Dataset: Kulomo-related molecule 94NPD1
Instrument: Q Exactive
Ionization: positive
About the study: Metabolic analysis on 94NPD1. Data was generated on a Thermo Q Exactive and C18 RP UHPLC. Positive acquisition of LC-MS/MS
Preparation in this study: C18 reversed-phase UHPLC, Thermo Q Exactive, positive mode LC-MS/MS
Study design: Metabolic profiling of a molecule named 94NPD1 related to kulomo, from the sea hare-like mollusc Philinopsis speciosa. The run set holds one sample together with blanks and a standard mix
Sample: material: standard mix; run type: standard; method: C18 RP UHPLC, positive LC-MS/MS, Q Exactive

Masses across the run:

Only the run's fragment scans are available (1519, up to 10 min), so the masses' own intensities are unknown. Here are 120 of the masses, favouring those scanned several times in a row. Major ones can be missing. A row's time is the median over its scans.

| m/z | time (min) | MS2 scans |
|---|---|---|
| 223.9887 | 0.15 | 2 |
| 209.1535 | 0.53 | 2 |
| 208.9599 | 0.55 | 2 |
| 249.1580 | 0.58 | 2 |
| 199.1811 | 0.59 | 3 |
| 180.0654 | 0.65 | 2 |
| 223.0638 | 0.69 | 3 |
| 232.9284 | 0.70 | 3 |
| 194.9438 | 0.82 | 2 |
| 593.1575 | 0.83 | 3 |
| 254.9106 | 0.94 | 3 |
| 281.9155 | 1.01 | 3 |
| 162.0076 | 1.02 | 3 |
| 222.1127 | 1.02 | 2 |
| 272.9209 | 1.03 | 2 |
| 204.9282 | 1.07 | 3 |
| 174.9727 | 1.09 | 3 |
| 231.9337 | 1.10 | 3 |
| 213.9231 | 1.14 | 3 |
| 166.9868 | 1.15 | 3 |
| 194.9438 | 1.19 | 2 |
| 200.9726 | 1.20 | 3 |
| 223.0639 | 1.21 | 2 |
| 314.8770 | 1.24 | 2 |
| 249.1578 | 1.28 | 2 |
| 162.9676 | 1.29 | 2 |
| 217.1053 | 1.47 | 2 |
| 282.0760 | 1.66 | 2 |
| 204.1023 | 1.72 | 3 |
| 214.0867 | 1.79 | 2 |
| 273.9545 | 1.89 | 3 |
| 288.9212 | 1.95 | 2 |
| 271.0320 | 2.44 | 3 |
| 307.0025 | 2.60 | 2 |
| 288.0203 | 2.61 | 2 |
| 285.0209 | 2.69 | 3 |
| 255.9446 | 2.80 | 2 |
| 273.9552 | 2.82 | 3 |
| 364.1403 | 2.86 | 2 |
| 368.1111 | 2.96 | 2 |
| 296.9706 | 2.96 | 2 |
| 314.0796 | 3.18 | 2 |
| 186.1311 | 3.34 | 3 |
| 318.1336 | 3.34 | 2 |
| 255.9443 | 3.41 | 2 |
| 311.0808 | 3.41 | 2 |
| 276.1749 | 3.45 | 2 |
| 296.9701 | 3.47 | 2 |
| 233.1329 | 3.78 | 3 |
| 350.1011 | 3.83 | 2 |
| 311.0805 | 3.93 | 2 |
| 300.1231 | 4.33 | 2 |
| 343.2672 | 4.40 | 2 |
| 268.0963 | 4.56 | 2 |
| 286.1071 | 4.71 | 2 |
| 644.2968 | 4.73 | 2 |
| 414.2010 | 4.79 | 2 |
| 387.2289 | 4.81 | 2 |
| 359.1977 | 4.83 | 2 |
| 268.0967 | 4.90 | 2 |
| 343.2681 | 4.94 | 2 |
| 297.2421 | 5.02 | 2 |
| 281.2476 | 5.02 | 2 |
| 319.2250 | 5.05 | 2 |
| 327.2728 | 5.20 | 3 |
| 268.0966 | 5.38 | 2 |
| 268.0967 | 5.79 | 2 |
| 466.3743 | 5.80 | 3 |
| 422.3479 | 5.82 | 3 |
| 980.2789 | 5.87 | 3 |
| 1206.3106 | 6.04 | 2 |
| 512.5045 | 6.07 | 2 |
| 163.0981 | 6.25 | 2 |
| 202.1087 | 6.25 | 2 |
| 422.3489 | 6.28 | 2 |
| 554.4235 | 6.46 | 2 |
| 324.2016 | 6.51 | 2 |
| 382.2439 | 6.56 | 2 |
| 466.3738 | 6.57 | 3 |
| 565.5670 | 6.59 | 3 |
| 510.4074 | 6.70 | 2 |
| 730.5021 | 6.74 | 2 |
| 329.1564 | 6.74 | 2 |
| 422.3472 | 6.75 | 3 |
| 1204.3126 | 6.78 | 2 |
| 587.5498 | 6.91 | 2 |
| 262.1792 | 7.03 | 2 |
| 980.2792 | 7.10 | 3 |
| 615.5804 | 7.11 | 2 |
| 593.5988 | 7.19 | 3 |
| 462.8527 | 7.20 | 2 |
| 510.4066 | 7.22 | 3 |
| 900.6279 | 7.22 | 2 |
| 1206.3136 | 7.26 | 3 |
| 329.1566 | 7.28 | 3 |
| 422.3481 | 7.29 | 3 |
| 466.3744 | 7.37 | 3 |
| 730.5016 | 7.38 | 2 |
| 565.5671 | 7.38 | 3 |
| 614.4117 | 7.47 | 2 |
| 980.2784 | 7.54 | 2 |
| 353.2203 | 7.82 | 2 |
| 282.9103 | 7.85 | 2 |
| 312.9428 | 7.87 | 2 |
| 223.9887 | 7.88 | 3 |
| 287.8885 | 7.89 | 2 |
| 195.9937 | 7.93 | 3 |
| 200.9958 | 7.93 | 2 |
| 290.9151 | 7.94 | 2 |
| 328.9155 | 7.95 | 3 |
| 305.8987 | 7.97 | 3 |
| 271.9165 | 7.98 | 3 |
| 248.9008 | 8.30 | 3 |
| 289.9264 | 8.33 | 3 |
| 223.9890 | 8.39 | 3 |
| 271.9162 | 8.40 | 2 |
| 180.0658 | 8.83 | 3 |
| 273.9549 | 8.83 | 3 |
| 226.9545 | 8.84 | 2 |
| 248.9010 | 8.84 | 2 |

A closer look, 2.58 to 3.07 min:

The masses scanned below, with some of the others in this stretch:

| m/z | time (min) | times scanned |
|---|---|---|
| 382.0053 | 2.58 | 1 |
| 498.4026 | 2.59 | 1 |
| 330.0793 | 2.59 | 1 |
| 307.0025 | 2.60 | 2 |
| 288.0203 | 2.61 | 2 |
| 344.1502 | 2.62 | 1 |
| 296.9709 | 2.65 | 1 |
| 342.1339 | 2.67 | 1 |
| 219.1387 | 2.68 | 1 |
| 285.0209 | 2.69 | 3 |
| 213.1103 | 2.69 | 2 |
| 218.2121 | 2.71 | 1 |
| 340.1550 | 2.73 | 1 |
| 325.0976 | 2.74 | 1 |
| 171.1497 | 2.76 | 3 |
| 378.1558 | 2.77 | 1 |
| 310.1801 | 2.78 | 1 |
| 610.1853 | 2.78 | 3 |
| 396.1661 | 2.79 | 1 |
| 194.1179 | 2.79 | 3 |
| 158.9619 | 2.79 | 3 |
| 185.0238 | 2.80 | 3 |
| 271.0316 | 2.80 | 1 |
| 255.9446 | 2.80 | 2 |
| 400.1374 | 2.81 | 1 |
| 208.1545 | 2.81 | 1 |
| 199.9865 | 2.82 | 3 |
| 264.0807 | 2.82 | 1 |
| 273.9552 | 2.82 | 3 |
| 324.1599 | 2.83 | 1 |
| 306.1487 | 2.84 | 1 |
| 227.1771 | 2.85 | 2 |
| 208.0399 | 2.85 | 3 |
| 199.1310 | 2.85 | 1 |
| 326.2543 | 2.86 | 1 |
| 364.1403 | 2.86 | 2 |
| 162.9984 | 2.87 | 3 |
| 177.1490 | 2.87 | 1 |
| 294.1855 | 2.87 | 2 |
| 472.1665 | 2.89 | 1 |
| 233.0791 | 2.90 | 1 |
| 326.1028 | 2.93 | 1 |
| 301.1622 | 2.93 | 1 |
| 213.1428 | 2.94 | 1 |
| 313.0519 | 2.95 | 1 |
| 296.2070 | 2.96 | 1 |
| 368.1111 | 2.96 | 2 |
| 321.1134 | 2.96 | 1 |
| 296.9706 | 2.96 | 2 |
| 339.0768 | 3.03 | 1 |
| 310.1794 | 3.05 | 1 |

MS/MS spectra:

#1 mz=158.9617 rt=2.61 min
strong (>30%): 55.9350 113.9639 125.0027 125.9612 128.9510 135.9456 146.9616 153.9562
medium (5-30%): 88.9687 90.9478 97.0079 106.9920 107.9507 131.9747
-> Reads as salt cluster ion.

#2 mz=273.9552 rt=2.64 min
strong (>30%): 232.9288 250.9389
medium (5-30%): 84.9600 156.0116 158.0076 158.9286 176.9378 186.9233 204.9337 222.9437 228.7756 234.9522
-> Reads as inorganic or metal-containing ion.

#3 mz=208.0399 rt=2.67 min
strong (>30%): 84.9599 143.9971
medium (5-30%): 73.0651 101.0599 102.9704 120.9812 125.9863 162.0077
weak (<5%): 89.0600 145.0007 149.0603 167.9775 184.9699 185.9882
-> Probably not a sample metabolite as such: calcium adduct ion, CaC7H10N3O2+.

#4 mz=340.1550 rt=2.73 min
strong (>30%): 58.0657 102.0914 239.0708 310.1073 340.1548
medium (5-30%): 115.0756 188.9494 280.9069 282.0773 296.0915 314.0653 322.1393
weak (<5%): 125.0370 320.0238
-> C20H22NO4+; most likely C20H21NO4 as [M+H]+. No structure assigned.
Candidates for C20H21NO4 [M+H]+, with the chance of each: CN(C)CC(O)COc1ccc2c(=O)cc(-c3ccccc3)oc2c1, p=45% | other, p=55%
Peak assignments: 340.1548 = C20H22NO4+ (precursor) | 310.1073 = C18H16NO4+ | 296.0915 = C17H14NO4+ | 282.0773 = C16H12NO4+ | 239.0708 = C15H11O3+ | 115.0756 = C6H11O2+ | 102.0914 = C5H12NO+ | 58.0657 = C3H8N+

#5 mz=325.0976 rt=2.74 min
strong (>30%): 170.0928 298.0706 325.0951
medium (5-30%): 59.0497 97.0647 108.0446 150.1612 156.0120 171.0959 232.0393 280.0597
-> C13H17N4O4S+; most likely C13H16N4O4S as [M+H]+. No structure assigned. Class: Benzene and substituted derivatives.
Candidates for C13H16N4O4S [M+H]+, with the chance of each: COc1cc(N(C)S(=O)(=O)c2ccc(N)cc2)nc(OC)n1, p=23% | COc1cc(OC)nc(N(C)S(=O)(=O)c2ccc(N)cc2)n1, p=5% | other, p=72%
Peak assignments: 325.0951 = C13H17N4O4S+ (precursor) | 232.0393 = C7H10N3O4S+ | 170.0928 = C7H12N3O2+ | 156.0120 = C6H6NO2S+ | 108.0446 = C6H6NO+ | 97.0647 = C6H9O+ | 59.0497 = C3H7O+

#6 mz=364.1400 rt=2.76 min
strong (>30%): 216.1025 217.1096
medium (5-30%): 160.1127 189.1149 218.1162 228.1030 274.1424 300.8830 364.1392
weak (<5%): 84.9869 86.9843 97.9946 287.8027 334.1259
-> Ranked ion formulas (unconfirmed): C18H22NO7+ 0.63. Assuming C18H22NO7+: assigned product ions: 228.1030 C14H14NO2+, 216.1025 C13H14NO2+, 160.1127 C11H14N+.

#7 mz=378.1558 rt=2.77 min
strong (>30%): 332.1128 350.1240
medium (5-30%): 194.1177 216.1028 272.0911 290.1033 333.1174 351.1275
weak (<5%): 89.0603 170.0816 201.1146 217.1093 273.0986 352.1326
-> Best ion formula, uncertain: C19H24NO7+.
Peak assignments: 350.1240 = C17H20NO7+ | 332.1128 = C17H18NO6+ | 290.1033 = C15H16NO5+ | 272.0911 = C15H14NO4+ | 216.1028 = C13H14NO2+ | 194.1177 = C11H16NO2+

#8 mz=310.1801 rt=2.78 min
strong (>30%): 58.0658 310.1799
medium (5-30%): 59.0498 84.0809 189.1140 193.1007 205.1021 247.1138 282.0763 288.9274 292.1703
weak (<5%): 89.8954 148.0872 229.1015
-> The ion is C20H24NO2+.
Peak assignments: 310.1799 = C20H24NO2+ (precursor) | 292.1703 = C20H22NO+ | 229.1015 = C18H13+ | 205.1021 = C16H13+ | 193.1007 = C15H13+ | 189.1140 = C12H15NO+• | 84.0809 = C5H10N+ | 59.0498 = C3H7O+ | 58.0658 = C3H8N+

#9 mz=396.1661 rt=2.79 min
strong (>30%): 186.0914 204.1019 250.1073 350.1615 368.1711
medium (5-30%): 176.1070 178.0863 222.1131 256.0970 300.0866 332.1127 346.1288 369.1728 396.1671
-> C19H26NO8+; most likely C19H25NO8 as [M+H]+. No structure assigned.
Peak assignments: 396.1671 = C19H26NO8+ (precursor) | 368.1711 = C18H26NO7+ | 350.1615 = C18H24NO6+ | 346.1288 = C18H20NO6+ | 332.1127 = C17H18NO6+ | 300.0866 = C16H14NO5+ | 250.1073 = C13H16NO4+ | 222.1131 = C12H16NO3+ | 204.1019 = C12H14NO2+ | 186.0914 = C12H12NO+ | 178.0863 = C10H12NO2+ | 176.1070 = C11H14NO+

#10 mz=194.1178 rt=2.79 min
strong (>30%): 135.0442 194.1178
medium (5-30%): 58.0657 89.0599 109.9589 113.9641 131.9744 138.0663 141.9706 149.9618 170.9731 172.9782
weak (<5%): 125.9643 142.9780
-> The ion is C11H16NO2+. A better scan would help confirm this.

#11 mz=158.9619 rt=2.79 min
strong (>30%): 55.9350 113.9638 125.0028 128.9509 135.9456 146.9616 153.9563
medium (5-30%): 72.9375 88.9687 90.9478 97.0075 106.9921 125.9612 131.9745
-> Reads as salt cluster ion.

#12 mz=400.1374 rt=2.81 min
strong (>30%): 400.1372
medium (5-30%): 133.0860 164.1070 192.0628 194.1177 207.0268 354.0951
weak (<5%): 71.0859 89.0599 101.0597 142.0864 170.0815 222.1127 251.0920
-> Best ion formula, uncertain: C19H23NNaO7+. This ion alone may not settle the call.
Peak assignments: 400.1372 = C19H23NNaO7+ (precursor) | 354.0951 = C17H17NNaO6+ | 251.0920 = C13H15O5+ | 222.1127 = C12H16NO3+ | 207.0268 = C8H8NaO5+ | 194.1177 = C11H16NO2+ | 192.0628 = C8H11NNaO3+ | 170.0815 = C8H12NO3+ | 164.1070 = C10H14NO+ | 142.0864 = C7H12NO2+ | 133.0860 = C6H13O3+ | 101.0597 = C5H9O2+ | 89.0599 = C4H9O2+ | 71.0859 = C5H11+

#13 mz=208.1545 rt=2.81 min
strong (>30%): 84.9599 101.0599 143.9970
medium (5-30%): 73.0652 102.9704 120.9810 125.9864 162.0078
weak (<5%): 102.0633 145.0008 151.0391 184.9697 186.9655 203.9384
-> C9H22NO4+; most likely C9H18O4 as [M+NH4]+. No structure assigned. Some main peaks are unassigned, so the spectrum may be mixed.

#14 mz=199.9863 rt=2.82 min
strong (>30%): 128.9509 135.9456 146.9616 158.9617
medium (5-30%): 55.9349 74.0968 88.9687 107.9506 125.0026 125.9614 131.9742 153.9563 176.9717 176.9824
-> Reads as inorganic or metal-containing ion.

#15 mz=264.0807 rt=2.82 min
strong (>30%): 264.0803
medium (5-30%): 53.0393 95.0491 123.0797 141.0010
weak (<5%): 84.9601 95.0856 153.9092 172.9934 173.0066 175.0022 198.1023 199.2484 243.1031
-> [M+H]+ of C12H13N3O2S, probably N-(4,6-dimethylpyrimidin-2-yl)benzenesulfonamide, Cc1cc(C)nc(NS(=O)(=O)c2ccccc2)n1. Class: Benzene and substituted derivatives.
Candidates for C12H13N3O2S [M+H]+, with the chance of each: N-(4,6-dimethylpyrimidin-2-yl)benzenesulfonamide, Cc1cc(C)nc(NS(=O)(=O)c2ccccc2)n1, p=73% | other, p=27%
Peak assignments: 264.0803 = C12H14N3O2S+ (precursor) | 198.1023 = C12H12N3+ | 141.0010 = C6H5O2S+ (*S(=O)(=O)c1ccccc1) | 123.0797 = C8H11O+ | 95.0856 = C7H11+ | 95.0491 = C6H7O+ | 53.0393 = C4H5+

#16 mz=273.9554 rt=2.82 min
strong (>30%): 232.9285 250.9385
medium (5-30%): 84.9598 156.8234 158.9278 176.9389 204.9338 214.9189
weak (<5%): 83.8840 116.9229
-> Reads as inorganic or metal-containing ion.

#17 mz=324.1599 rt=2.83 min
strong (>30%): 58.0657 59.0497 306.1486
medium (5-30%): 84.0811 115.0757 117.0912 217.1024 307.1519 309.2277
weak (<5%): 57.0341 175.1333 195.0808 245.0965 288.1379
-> C20H22NO3+; most likely C20H21NO3 as [M+H]+. No structure assigned.
Peak assignments: 306.1486 = C20H20NO2+ | 288.1379 = C20H18NO+ | 217.1024 = C17H13+ | 195.0808 = C14H11O+ | 117.0912 = C6H13O2+ | 115.0757 = C6H11O2+ | 84.0811 = C5H10N+ | 59.0497 = C3H7O+ | 58.0657 = C3H8N+ | 57.0341 = C3H5O+

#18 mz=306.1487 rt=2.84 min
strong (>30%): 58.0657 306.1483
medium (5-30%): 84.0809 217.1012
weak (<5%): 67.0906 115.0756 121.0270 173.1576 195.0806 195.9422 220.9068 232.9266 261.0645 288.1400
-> Elutes with scan 17, and the two masses fit one molecule, C20H21NO3, as [M+H]+ there and [M+H-H2O]+ here. That would make the ion C20H20NO2+.
Peak assignments: 306.1483 = C20H20NO2+ (precursor) | 288.1400 = C20H18NO+ | 217.1012 = C17H13+ | 195.0806 = C14H11O+ | 84.0809 = C5H10N+ | 58.0657 = C3H8N+

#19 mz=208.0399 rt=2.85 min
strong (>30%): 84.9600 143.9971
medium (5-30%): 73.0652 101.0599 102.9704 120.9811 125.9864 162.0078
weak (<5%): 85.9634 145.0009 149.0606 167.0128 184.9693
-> Probably not a sample metabolite as such: calcium adduct ion, CaC7H10N3O2+.

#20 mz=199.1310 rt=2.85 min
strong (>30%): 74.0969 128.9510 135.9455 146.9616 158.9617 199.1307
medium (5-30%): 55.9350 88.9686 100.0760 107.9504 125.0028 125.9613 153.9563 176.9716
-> Best ion formula, uncertain: C9H20NaO3+. This ion alone may not settle the call. Some main peaks are unassigned, so the spectrum may be mixed.

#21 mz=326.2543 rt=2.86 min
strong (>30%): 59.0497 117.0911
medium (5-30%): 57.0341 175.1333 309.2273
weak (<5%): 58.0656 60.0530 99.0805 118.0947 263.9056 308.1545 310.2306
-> [M+NH4]+ of C15H32O6, probably PPG (5), CC(O)COC(C)COC(C)COC(C)COC(C)CO. Class: Organooxygen compounds.
Candidates for C15H32O6 [M+NH4]+, with the chance of each: PPG (5), CC(O)COC(C)COC(C)COC(C)COC(C)CO, p=71% | OCCCOCCCOCCCOCCCOCCCO, p=9% | CC(O)COCC(C)OC(C)COCC(C)OC(C)CO, p=3% | other, p=17%
Peak assignments: 309.2273 = C15H33O6+ | 175.1333 = C9H19O3+ | 117.0911 = C6H13O2+ | 59.0497 = C3H7O+ | 57.0341 = C3H5O+

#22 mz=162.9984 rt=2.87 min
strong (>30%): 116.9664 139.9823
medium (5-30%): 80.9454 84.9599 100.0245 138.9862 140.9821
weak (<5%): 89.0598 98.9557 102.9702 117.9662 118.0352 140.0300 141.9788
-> Reads as inorganic or metal-containing ion.

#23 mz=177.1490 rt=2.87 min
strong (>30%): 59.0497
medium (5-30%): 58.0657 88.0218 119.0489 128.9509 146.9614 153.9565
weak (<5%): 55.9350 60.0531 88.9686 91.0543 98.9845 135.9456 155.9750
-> Best ion formula, uncertain: C9H21O3+. Class: Organooxygen compounds.
Peak assignments: 59.0497 = C3H7O+

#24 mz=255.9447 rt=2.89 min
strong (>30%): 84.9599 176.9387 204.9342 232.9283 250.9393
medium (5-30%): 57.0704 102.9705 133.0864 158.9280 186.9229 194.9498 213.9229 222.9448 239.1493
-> Reads as inorganic or metal-containing ion.

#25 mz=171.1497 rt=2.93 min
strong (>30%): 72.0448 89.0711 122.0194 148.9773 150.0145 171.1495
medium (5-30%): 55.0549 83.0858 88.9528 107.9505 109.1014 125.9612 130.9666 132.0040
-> Best ion formula, uncertain: C9H19N2O+. A better scan would help confirm this. Some main peaks are unassigned, so the spectrum may be mixed.

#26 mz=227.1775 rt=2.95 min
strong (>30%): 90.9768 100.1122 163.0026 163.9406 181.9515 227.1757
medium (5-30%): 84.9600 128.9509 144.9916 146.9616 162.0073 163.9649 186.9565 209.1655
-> Fragments with one fitting formula: 100.1122 C6H14N+.

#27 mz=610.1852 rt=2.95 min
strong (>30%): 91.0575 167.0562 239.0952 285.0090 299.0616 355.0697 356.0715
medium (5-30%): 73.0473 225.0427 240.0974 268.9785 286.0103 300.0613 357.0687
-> Reads as siloxane background ion.

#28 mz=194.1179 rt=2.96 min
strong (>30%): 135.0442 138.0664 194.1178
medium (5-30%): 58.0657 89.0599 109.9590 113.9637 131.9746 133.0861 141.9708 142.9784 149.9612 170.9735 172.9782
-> C11H16NO2+; most likely C11H15NO2 as [M+H]+. No structure assigned.

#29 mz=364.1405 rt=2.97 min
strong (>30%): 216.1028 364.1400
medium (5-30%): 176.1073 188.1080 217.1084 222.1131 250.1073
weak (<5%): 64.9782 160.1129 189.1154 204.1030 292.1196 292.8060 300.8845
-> Ranked ion formulas (unconfirmed): C18H22NO7+ 0.48. Fragments with one fitting formula: 160.1129 C11H14N+.

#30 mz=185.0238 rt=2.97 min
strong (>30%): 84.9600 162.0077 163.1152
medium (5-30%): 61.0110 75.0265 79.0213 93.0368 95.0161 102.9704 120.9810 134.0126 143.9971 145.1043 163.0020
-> Probably not a sample metabolite as such: calcium adduct ion, CaC5H9N2O3+. A better scan would help confirm this.

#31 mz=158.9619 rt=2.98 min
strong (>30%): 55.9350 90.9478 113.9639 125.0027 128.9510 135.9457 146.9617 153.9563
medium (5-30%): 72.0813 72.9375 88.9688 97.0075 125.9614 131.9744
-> Reads as salt cluster ion.

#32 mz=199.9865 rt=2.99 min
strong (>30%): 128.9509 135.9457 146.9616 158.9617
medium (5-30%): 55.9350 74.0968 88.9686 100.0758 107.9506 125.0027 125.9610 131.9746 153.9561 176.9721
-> Reads as inorganic or metal-containing ion.

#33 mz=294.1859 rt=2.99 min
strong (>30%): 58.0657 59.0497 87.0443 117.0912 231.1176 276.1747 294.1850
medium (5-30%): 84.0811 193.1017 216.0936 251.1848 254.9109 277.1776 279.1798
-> C20H24NO+; most likely C20H23NO as [M+H]+. No structure assigned.
Candidates for C20H23NO [M+H]+, with the chance of each: E-10-Hydroxyamitriptyline, CN(C)CCC=C1c2ccccc2CC(O)c2ccccc21, p=24% | CN(C)CCCC1(O)C=c2ccccc2=Cc2ccccc21, p=4% | other, p=72%
Peak assignments: 294.1850 = C20H24NO+ (precursor) | 276.1747 = C20H22N+ | 231.1176 = C18H15+ | 216.0936 = C17H12+• | 193.1017 = C15H13+ | 84.0811 = C5H10N+ | 59.0497 = C3H7O+ | 58.0657 = C3H8N+

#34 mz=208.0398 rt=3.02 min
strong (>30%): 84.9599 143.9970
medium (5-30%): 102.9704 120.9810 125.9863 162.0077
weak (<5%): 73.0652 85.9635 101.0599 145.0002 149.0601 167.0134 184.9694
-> Probably not a sample metabolite as such: calcium adduct ion, CaC7H10N3O2+.

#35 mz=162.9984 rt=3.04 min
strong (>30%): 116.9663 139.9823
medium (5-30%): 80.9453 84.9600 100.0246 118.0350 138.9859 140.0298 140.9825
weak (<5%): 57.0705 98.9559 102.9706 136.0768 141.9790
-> Reads as inorganic or metal-containing ion.

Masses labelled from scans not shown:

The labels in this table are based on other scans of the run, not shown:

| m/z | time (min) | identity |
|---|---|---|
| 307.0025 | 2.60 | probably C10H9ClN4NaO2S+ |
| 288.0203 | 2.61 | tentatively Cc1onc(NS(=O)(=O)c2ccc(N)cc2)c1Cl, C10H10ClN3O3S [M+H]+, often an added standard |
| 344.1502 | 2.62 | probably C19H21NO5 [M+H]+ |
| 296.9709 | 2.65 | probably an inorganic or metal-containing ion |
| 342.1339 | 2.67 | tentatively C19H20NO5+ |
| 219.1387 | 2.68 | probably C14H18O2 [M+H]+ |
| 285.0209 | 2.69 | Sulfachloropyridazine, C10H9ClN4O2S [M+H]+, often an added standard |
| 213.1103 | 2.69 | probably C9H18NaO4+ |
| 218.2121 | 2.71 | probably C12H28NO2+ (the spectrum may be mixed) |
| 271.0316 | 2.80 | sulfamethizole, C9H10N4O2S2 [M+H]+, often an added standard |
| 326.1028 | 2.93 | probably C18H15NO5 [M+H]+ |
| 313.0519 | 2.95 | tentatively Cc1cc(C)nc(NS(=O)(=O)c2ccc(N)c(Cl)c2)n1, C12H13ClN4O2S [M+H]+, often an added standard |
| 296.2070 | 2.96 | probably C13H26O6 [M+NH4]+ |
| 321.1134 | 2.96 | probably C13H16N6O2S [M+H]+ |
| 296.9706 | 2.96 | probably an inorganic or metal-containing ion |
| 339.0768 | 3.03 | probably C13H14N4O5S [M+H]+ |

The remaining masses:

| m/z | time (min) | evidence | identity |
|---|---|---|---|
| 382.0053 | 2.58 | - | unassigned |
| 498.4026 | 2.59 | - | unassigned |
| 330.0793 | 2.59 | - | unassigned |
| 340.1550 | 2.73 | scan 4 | probably C20H21NO4 [M+H]+ |
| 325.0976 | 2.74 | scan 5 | probably C13H16N4O4S [M+H]+ |
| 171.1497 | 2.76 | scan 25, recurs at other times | tentatively C9H19N2O+ (the spectrum may be mixed) (perhaps background, or a peak's tail) |
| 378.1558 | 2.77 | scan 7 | tentatively C19H24NO7+ |
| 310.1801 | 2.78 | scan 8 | C20H24NO2+ |
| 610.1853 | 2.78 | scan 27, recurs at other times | probably a siloxane background ion (perhaps background, or a peak's tail) |
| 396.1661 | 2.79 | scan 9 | probably C19H25NO8 [M+H]+ |
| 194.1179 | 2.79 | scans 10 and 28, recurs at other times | probably C11H15NO2 [M+H]+ (perhaps background, or a peak's tail) |
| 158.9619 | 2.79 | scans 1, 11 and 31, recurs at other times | probably a salt cluster ion (perhaps background, or a peak's tail) |
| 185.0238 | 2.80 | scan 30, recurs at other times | probably a calcium adduct ion (perhaps background, or a peak's tail) |
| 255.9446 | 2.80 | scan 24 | probably an inorganic or metal-containing ion |
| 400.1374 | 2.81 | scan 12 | tentatively C19H23NNaO7+ |
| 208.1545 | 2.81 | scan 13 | probably C9H18O4 [M+NH4]+ (the spectrum may be mixed) |
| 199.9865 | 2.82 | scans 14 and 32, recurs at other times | probably an inorganic or metal-containing ion (perhaps background, or a peak's tail) |
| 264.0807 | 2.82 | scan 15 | likely N-(4,6-dimethylpyrimidin-2-yl)benzenesulfonamide, C12H13N3O2S [M+H]+, often an added standard |
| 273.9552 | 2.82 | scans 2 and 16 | probably an inorganic or metal-containing ion |
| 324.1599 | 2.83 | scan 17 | probably C20H21NO3 [M+H]+ |
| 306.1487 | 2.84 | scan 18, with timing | probably [M+H-H2O]+ of the molecule that gives 324.1599 (C20H21NO3) |
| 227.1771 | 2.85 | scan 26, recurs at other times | unassigned (perhaps background, or a peak's tail) |
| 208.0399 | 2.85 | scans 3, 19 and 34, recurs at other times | probably a calcium adduct ion (perhaps background, or a peak's tail) |
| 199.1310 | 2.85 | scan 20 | tentatively C9H20NaO3+ (the spectrum may be mixed) |
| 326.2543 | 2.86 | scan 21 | likely PPG (5), C15H32O6 [M+NH4]+, usually a lab contaminant |
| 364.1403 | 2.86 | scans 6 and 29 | unassigned |
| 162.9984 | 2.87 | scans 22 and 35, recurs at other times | probably an inorganic or metal-containing ion (perhaps background, or a peak's tail) |
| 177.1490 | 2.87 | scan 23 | tentatively C9H21O3+ |
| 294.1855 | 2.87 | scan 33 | probably C20H23NO [M+H]+ |
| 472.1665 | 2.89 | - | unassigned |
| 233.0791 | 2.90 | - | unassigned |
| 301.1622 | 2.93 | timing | probably [M+Na]+ of the molecule that gives 296.2070 (C13H26O6) |
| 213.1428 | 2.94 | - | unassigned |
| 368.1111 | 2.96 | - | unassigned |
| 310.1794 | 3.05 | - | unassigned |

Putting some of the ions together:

- At 2.83 min, 2 masses probably come from one molecule, C20H21NO3: 324.1599 [M+H]+ and 306.1487 [M+H-H2O]+.
- At 2.96 min, 2 masses probably come from one molecule, C13H26O6: 296.2070 [M+NH4]+ and 301.1622 [M+Na]+.